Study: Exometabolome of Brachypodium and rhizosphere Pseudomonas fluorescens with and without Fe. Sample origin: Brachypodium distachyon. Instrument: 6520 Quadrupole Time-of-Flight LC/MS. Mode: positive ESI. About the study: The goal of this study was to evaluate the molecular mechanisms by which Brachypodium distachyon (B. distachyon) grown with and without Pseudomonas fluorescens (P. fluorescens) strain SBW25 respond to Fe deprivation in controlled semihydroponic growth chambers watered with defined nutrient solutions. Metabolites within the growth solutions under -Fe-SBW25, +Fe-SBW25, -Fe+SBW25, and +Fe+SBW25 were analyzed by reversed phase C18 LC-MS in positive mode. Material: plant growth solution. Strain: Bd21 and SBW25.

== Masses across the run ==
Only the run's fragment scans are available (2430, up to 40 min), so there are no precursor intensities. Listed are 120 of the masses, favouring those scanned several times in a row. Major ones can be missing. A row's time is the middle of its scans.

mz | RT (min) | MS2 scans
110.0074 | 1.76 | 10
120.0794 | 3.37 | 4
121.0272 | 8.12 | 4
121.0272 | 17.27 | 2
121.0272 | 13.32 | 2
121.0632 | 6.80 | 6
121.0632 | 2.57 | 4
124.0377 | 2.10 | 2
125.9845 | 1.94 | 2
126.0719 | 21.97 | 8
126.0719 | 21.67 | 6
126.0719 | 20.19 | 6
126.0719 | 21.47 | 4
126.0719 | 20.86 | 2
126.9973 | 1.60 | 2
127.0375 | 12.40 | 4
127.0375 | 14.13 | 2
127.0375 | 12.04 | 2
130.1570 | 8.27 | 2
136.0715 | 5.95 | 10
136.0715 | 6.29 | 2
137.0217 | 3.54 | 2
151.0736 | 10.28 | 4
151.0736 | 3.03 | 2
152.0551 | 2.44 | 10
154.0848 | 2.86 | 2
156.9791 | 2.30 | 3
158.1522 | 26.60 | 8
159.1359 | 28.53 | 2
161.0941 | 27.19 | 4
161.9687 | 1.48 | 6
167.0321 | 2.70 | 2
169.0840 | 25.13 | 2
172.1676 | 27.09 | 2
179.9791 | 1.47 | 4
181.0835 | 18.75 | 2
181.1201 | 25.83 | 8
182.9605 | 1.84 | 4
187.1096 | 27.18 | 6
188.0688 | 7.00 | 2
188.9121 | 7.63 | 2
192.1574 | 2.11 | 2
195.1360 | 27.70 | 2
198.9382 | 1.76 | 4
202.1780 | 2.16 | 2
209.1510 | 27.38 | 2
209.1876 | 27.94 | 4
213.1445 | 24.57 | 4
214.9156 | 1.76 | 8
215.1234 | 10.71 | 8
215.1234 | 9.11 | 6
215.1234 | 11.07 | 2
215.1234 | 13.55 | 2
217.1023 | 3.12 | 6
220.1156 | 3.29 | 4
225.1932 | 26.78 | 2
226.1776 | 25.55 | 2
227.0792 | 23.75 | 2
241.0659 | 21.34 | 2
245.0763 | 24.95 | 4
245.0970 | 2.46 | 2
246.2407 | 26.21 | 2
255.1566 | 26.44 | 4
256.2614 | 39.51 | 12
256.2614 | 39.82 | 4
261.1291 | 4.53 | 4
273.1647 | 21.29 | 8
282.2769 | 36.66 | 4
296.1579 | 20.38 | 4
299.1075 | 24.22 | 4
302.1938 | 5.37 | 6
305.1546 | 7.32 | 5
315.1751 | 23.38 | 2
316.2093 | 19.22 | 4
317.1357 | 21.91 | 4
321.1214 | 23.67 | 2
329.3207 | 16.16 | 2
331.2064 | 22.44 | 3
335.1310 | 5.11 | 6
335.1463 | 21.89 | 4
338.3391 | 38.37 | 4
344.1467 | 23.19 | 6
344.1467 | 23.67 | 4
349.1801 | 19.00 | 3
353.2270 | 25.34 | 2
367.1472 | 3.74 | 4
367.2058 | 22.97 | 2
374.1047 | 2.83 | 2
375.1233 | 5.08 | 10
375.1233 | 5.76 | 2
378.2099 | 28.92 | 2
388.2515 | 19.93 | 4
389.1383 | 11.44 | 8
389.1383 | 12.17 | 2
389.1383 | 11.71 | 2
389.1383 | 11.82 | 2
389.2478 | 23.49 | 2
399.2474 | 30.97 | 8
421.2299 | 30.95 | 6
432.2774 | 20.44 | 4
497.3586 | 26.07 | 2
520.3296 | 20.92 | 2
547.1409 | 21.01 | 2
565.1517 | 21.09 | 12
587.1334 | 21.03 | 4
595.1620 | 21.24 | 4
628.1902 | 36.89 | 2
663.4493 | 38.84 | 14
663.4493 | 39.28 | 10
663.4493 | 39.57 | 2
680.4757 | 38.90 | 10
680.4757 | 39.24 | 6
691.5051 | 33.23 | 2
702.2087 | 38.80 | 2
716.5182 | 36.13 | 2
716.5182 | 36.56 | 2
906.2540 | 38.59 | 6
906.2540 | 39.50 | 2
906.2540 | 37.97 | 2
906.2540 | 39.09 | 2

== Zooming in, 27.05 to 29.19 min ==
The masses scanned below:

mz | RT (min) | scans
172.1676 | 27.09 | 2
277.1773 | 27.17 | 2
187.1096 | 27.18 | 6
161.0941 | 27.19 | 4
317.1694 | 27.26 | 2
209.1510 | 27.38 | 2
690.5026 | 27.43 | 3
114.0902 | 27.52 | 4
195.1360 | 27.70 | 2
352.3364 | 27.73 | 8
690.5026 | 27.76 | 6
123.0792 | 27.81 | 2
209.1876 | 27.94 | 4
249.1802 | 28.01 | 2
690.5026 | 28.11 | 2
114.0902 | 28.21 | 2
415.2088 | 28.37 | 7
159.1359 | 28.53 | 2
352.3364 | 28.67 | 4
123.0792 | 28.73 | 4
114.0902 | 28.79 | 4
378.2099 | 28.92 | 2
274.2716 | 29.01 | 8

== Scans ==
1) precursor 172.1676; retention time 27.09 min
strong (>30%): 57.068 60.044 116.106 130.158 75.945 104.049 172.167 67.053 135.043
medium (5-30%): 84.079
Ion C10H22NO+, likely [M+H]+ of C10H21NO; structure open. Estimated probability 0.74.
Peak formulas, by exact mass: 57.068 C4H9+; 60.044 C2H6NO+; 67.053 C5H7+; 84.079 C5H10N+ (C5H12O lost); 116.106 C6H14NO+ (C4H8 lost); 130.158 C8H20N+ (C2H2O lost); 172.167 precursor

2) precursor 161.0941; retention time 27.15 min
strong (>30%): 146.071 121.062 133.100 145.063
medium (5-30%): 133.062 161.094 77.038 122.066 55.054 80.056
Ion formula C11H13O+; adduct and structure open. Estimated probability 0.93.
Peak formulas, by exact mass: 55.054 C4H7+; 77.038 C6H5+ (C5H8O lost); 133.100 C10H13+ (CO lost); 145.063 C10H9O+ (CH4 lost); 146.071 C10H10O+•; 161.094 precursor

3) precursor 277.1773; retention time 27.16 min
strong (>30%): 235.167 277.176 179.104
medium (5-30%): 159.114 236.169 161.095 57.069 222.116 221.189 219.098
Ion C17H25O3+, likely [M+H]+ of C17H24O3; structure open. Estimated probability 0.92.
Possible structures for C17H24O3 [M+H]+ (probability): CC(=O)OC=C1C=C(C(C)(C)C)C(=O)C(C(C)(C)C)=C1: 0.04; CC(=O)Oc1c(C)cc2c(c1O)C(C)CCC2C(C)C: 0.03; (3,6-ditert-butyl-2-formylphenyl) acetate, CC(=O)Oc1c(C(C)(C)C)ccc(C(C)(C)C)c1C=O: 0.03; not listed: 0.90
Peak formulas, by exact mass: 57.069 C4H9+; 161.095 C11H13O+; 179.104 C11H15O2+ (C6H10O lost); 221.189 C15H25O+ (C2O2 lost); 235.167 C15H23O2+ (C2H2O lost); 277.176 precursor

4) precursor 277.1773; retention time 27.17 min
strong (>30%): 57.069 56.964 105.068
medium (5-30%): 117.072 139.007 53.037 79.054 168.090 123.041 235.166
Best ion formula, uncertain: C17H25O3+. Some main peaks are unassigned, so the spectrum may be mixed.

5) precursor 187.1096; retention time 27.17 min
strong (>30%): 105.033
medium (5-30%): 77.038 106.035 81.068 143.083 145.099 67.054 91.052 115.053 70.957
Ion formula C13H15O+; adduct and structure open. A better scan would help confirm this. Estimated probability 0.96.
Peak formulas, by exact mass: 67.054 C5H7+; 77.038 C6H5+; 105.033 C7H5O+ (C6H10 lost); 115.053 C9H7+ (C4H8O lost)

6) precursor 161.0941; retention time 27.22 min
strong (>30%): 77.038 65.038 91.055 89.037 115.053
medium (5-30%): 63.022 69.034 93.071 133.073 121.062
Best ion formula, uncertain: C11H13O+. Estimated probability 0.56.
Peak formulas, by exact mass: 63.022 C5H3+ (C6H10O lost); 65.038 C5H5+ (C6H8O lost); 69.034 C4H5O+ (C7H8 lost); 77.038 C6H5+ (C5H8O lost); 89.037 C7H5+ (C4H8O lost); 115.053 C9H7+ (C2H6O lost)

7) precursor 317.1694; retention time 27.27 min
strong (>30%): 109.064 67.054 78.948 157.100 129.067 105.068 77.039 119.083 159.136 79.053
Best ion formula, uncertain: C17H26NaO4+. Estimated probability 0.58.
Peak formulas, by exact mass: 67.054 C5H7+; 79.053 C6H7+; 105.068 C8H9+; 109.064 C7H9O+; 157.100 C12H13+; 159.136 C9H19O2+

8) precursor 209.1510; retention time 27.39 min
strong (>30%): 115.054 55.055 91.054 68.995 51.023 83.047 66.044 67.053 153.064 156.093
Best ion formula, uncertain: C13H21O2+. Some main peaks are unassigned, so the spectrum may be mixed.

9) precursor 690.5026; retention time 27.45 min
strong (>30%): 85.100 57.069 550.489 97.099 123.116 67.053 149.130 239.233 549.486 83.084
phosphatidylethanolamine; PE 32:1; C37H72NO8P; [M+H]+. Sum composition; the individual chains are not resolved.
Peak formulas, by exact mass: 57.069 C4H9+; 83.084 C6H11+; 85.100 C6H13+; 123.116 C9H15+; 549.486 C35H65O4+; 550.489 C31H69NO4P+

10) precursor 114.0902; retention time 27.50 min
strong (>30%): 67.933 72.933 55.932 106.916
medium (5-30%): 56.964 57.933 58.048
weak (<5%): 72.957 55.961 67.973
Best ion formula, uncertain: C6H12NO+. A better scan would help confirm this. Some main peaks are unassigned, so the spectrum may be mixed.

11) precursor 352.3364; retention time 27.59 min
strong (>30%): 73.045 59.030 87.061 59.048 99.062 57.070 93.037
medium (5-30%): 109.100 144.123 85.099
Fragments with one fitting formula: 144.123 C5H14N5+, 109.100 C8H13+, 59.048 C3H7O+, 57.070 C4H9+.

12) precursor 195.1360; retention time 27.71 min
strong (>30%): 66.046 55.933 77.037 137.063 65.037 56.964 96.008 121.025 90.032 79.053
Best ion formula, uncertain: C12H19O2+. Some main peaks are unassigned, so the spectrum may be mixed.

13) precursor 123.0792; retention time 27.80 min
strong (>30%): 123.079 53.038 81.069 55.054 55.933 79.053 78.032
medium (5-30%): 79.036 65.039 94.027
Ion formula C8H11O+; adduct and structure open.

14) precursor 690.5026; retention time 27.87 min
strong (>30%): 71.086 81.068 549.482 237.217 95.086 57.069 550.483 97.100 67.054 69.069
[M+H]+ of PE 32:1, C37H72NO8P (rule-based lipid annotation).
Peak formulas, by exact mass: 57.069 C4H9+; 67.054 C5H7+; 69.069 C5H9+; 81.068 C6H9+; 95.086 C7H11+; 97.100 C7H13+; 549.482 C35H65O4+

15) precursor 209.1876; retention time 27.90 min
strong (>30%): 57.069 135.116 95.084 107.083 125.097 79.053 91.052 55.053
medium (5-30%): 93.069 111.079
Ion formula C14H25O+; adduct and structure open. Estimated probability 0.92.
Peak formulas, by exact mass: 55.053 C4H7+; 57.069 C4H9+; 79.053 C6H7+; 93.069 C7H9+; 95.084 C7H11+; 111.079 C7H11O+ (C7H14 lost); 135.116 C10H15+ (C4H10O lost)

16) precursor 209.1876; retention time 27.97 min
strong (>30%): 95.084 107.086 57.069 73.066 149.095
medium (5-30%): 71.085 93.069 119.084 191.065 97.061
Best ion formula, uncertain: C14H25O+.

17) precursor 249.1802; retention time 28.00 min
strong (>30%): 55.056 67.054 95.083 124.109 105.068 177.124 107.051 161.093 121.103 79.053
Best ion formula, uncertain: C14H26NaO2+. Some main peaks are unassigned, so the spectrum may be mixed.

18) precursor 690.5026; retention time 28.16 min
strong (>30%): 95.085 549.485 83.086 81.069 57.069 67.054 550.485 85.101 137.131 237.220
phosphatidylethanolamine; PE 32:1; C37H72NO8P; [M+H]+. Only the total of carbons and double bonds is known.
Peak formulas, by exact mass: 57.069 C4H9+; 67.054 C5H7+; 81.069 C6H9+; 83.086 C6H11+; 85.101 C6H13+; 95.085 C7H11+; 137.131 C10H17+; 237.220 C16H29O+; 549.485 C35H65O4+

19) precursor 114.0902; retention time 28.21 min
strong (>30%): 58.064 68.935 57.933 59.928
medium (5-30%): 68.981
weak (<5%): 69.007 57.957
Ion C6H12NO+, likely [M+H]+ of C6H11NO; structure open. Some main peaks are unassigned, so the spectrum may be mixed.

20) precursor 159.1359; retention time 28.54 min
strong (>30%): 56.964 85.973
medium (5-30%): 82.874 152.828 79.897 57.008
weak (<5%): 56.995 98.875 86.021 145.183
Best ion formula, uncertain: C9H19O2+. A better scan would help confirm this. Some main peaks are unassigned, so the spectrum may be mixed.

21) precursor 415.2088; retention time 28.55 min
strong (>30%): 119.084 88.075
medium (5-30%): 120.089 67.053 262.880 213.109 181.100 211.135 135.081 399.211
Ion C24H31O6+, likely [M+H]+ of C24H30O6; structure open. Estimated probability 0.76.
Peak formulas, by exact mass: 67.053 C5H7+; 119.084 C9H11+; 181.100 C14H13+; 213.109 C11H17O4+

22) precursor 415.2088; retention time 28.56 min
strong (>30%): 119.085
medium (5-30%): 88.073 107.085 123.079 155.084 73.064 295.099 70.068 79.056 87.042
Ion C24H31O6+, likely [M+H]+ of C24H30O6; structure open. Estimated probability 0.70.
Peak formulas, by exact mass: 73.064 C4H9O+; 107.085 C8H11+; 119.085 C9H11+; 123.079 C8H11O+; 155.084 C12H11+

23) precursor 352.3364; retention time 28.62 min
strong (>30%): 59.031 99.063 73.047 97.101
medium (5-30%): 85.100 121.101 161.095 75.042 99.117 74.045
Fragments with one fitting formula: 121.101 C9H13+, 97.101 C7H13+, 85.100 C6H13+.

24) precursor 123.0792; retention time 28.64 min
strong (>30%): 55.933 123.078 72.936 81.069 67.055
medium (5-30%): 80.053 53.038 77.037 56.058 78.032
Ion C8H11O+, likely [M+H]+ of C8H10O; structure open. Some main peaks are unassigned, so the spectrum may be mixed.

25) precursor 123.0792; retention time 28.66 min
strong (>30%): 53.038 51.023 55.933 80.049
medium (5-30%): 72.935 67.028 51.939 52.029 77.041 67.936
Ion formula C8H11O+; adduct and structure open. A better scan would help confirm this. Some main peaks are unassigned, so the spectrum may be mixed.

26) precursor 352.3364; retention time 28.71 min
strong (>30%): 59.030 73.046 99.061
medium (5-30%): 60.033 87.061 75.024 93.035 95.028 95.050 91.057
Not annotated.

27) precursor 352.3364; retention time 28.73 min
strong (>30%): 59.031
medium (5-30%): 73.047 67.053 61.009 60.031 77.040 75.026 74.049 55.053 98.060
Fragments with one fitting formula: 98.060 C5H8NO+, 67.053 C5H7+, 55.053 C4H7+.

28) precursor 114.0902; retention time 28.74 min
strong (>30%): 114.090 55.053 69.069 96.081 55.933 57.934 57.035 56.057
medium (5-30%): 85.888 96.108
Ion C6H12NO+, likely [M+H]+ of C6H11NO; structure open. Estimated probability 0.87.
Possible structures for C6H11NO [M+H]+ (probability): Caprolactam, OC1=NCCCCC1: 0.30; 5-amino-3-methylcyclopent-2-en-1-ol, CC1=CC(O)C(N)C1: 0.06; Cyclohexanone oxime, ON=C1CCCCC1: 0.06; 1-aminohex-4-en-2-one, CC=CCC(=O)CN: 0.06; not listed: 0.52
Peak formulas, by exact mass: 55.053 C4H7+ (C2H5NO lost); 69.069 C5H9+ (CH3NO lost); 96.081 C6H10N+ (H2O lost); 114.090 precursor

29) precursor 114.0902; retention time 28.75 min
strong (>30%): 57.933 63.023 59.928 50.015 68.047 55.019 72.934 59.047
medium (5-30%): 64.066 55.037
Best ion formula, uncertain: C6H12NO+. Some main peaks are unassigned, so the spectrum may be mixed.

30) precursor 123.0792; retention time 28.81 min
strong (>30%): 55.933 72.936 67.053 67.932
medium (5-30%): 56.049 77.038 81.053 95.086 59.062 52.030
Best ion formula, uncertain: C8H11O+. Some main peaks are unassigned, so the spectrum may be mixed.

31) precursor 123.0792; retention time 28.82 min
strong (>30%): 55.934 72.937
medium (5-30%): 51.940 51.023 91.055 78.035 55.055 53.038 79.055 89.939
Best ion formula, uncertain: C8H11O+. A better scan would help confirm this. Some main peaks are unassigned, so the spectrum may be mixed.

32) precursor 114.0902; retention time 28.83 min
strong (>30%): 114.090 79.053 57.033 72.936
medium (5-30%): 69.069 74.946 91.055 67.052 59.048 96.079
Ion formula C6H12NO+; adduct and structure open. Estimated probability 0.99.
Peak formulas, by exact mass: 57.033 C3H5O+ (C3H7N lost); 59.048 C3H7O+ (C3H5N lost); 69.069 C5H9+ (CH3NO lost); 79.053 C6H7+ (H2O + NH3 lost); 114.090 precursor

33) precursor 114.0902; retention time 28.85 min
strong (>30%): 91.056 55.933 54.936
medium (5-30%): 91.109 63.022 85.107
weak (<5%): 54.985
Best ion formula, uncertain: C6H12NO+. Some main peaks are unassigned, so the spectrum may be mixed.

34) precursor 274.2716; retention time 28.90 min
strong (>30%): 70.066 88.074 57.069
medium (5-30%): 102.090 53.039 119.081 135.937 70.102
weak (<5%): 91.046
Ion formula C16H36NO2+; adduct and structure open. A better scan would help confirm this. Estimated probability 0.92.
Peak formulas, by exact mass: 53.039 C4H5+; 57.069 C4H9+; 88.074 C4H10NO+; 102.090 C5H12NO+

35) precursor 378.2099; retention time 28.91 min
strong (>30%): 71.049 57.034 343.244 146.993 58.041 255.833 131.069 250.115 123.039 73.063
Best ion formula, uncertain: C17H32NO8+. A better scan would help confirm this. Some main peaks are unassigned, so the spectrum may be mixed.

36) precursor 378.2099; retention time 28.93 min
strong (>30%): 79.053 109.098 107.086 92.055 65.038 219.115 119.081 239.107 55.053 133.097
Best ion formula, uncertain: C17H32NO8+. A better scan would help confirm this. Some main peaks are unassigned, so the spectrum may be mixed.

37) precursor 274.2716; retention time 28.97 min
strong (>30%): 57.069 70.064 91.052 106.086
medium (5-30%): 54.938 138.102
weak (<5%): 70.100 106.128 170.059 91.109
Ion formula C16H36NO2+; adduct and structure open. Estimated probability 1.00.
Peak formulas, by exact mass: 57.069 C4H9+

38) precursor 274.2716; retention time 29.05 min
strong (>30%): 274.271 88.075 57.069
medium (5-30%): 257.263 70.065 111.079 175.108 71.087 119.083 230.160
Ion formula C16H36NO2+; adduct and structure open.

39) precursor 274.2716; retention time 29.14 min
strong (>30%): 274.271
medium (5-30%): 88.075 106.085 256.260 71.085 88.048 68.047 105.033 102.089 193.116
Tentatively Lauryldiethanolamine, CCCCCCCCCCCCN(CCO)CCO or a related isomer (C16H35NO2, [M+H]+).

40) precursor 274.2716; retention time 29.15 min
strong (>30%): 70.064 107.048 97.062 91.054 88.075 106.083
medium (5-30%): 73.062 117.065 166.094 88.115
Ion formula C16H36NO2+; adduct and structure open.

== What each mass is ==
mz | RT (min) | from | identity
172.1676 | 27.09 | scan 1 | probably C10H21NO [M+H]+
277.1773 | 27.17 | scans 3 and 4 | probably C17H24O3 [M+H]+
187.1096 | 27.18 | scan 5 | probably C13H15O+
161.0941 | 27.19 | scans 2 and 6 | C11H13O+
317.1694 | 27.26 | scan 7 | tentatively C17H26NaO4+
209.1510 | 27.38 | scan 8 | tentatively C13H21O2+ (the spectrum may be mixed)
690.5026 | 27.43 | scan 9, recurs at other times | PE 32:1, C37H72NO8P [M+H]+ (perhaps background, or a peak's tail)
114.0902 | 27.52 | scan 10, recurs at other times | tentatively C6H12NO+ (the spectrum may be mixed) (perhaps background, or a peak's tail)
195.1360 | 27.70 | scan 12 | tentatively C12H19O2+ (the spectrum may be mixed)
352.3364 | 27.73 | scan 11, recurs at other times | not assigned (perhaps background, or a peak's tail)
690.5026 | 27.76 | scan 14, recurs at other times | PE 32:1, C37H72NO8P [M+H]+ (perhaps background, or a peak's tail)
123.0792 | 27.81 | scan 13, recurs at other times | probably C8H11O+ (perhaps background, or a peak's tail)
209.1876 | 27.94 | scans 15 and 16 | C14H25O+
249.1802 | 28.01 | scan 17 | tentatively C14H26NaO2+ (the spectrum may be mixed)
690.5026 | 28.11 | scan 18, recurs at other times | PE 32:1, C37H72NO8P [M+H]+ (perhaps background, or a peak's tail)
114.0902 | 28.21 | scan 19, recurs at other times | probably C6H11NO [M+H]+ (the spectrum may be mixed) (perhaps background, or a peak's tail)
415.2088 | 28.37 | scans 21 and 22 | probably C24H30O6 [M+H]+
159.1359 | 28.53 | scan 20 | tentatively C9H19O2+ (the spectrum may be mixed)
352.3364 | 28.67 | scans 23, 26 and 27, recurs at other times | not assigned (perhaps background, or a peak's tail)
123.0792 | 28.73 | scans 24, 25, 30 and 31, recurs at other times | probably C8H10O [M+H]+ (the spectrum may be mixed) (perhaps background, or a peak's tail)
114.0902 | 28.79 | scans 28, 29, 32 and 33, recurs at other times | probably C6H11NO [M+H]+ (perhaps background, or a peak's tail)
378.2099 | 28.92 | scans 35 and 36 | tentatively C17H32NO8+ (the spectrum may be mixed)
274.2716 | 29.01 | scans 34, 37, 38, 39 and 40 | tentatively Lauryldiethanolamine or an isomer, C16H35NO2 [M+H]+, usually a lab contaminant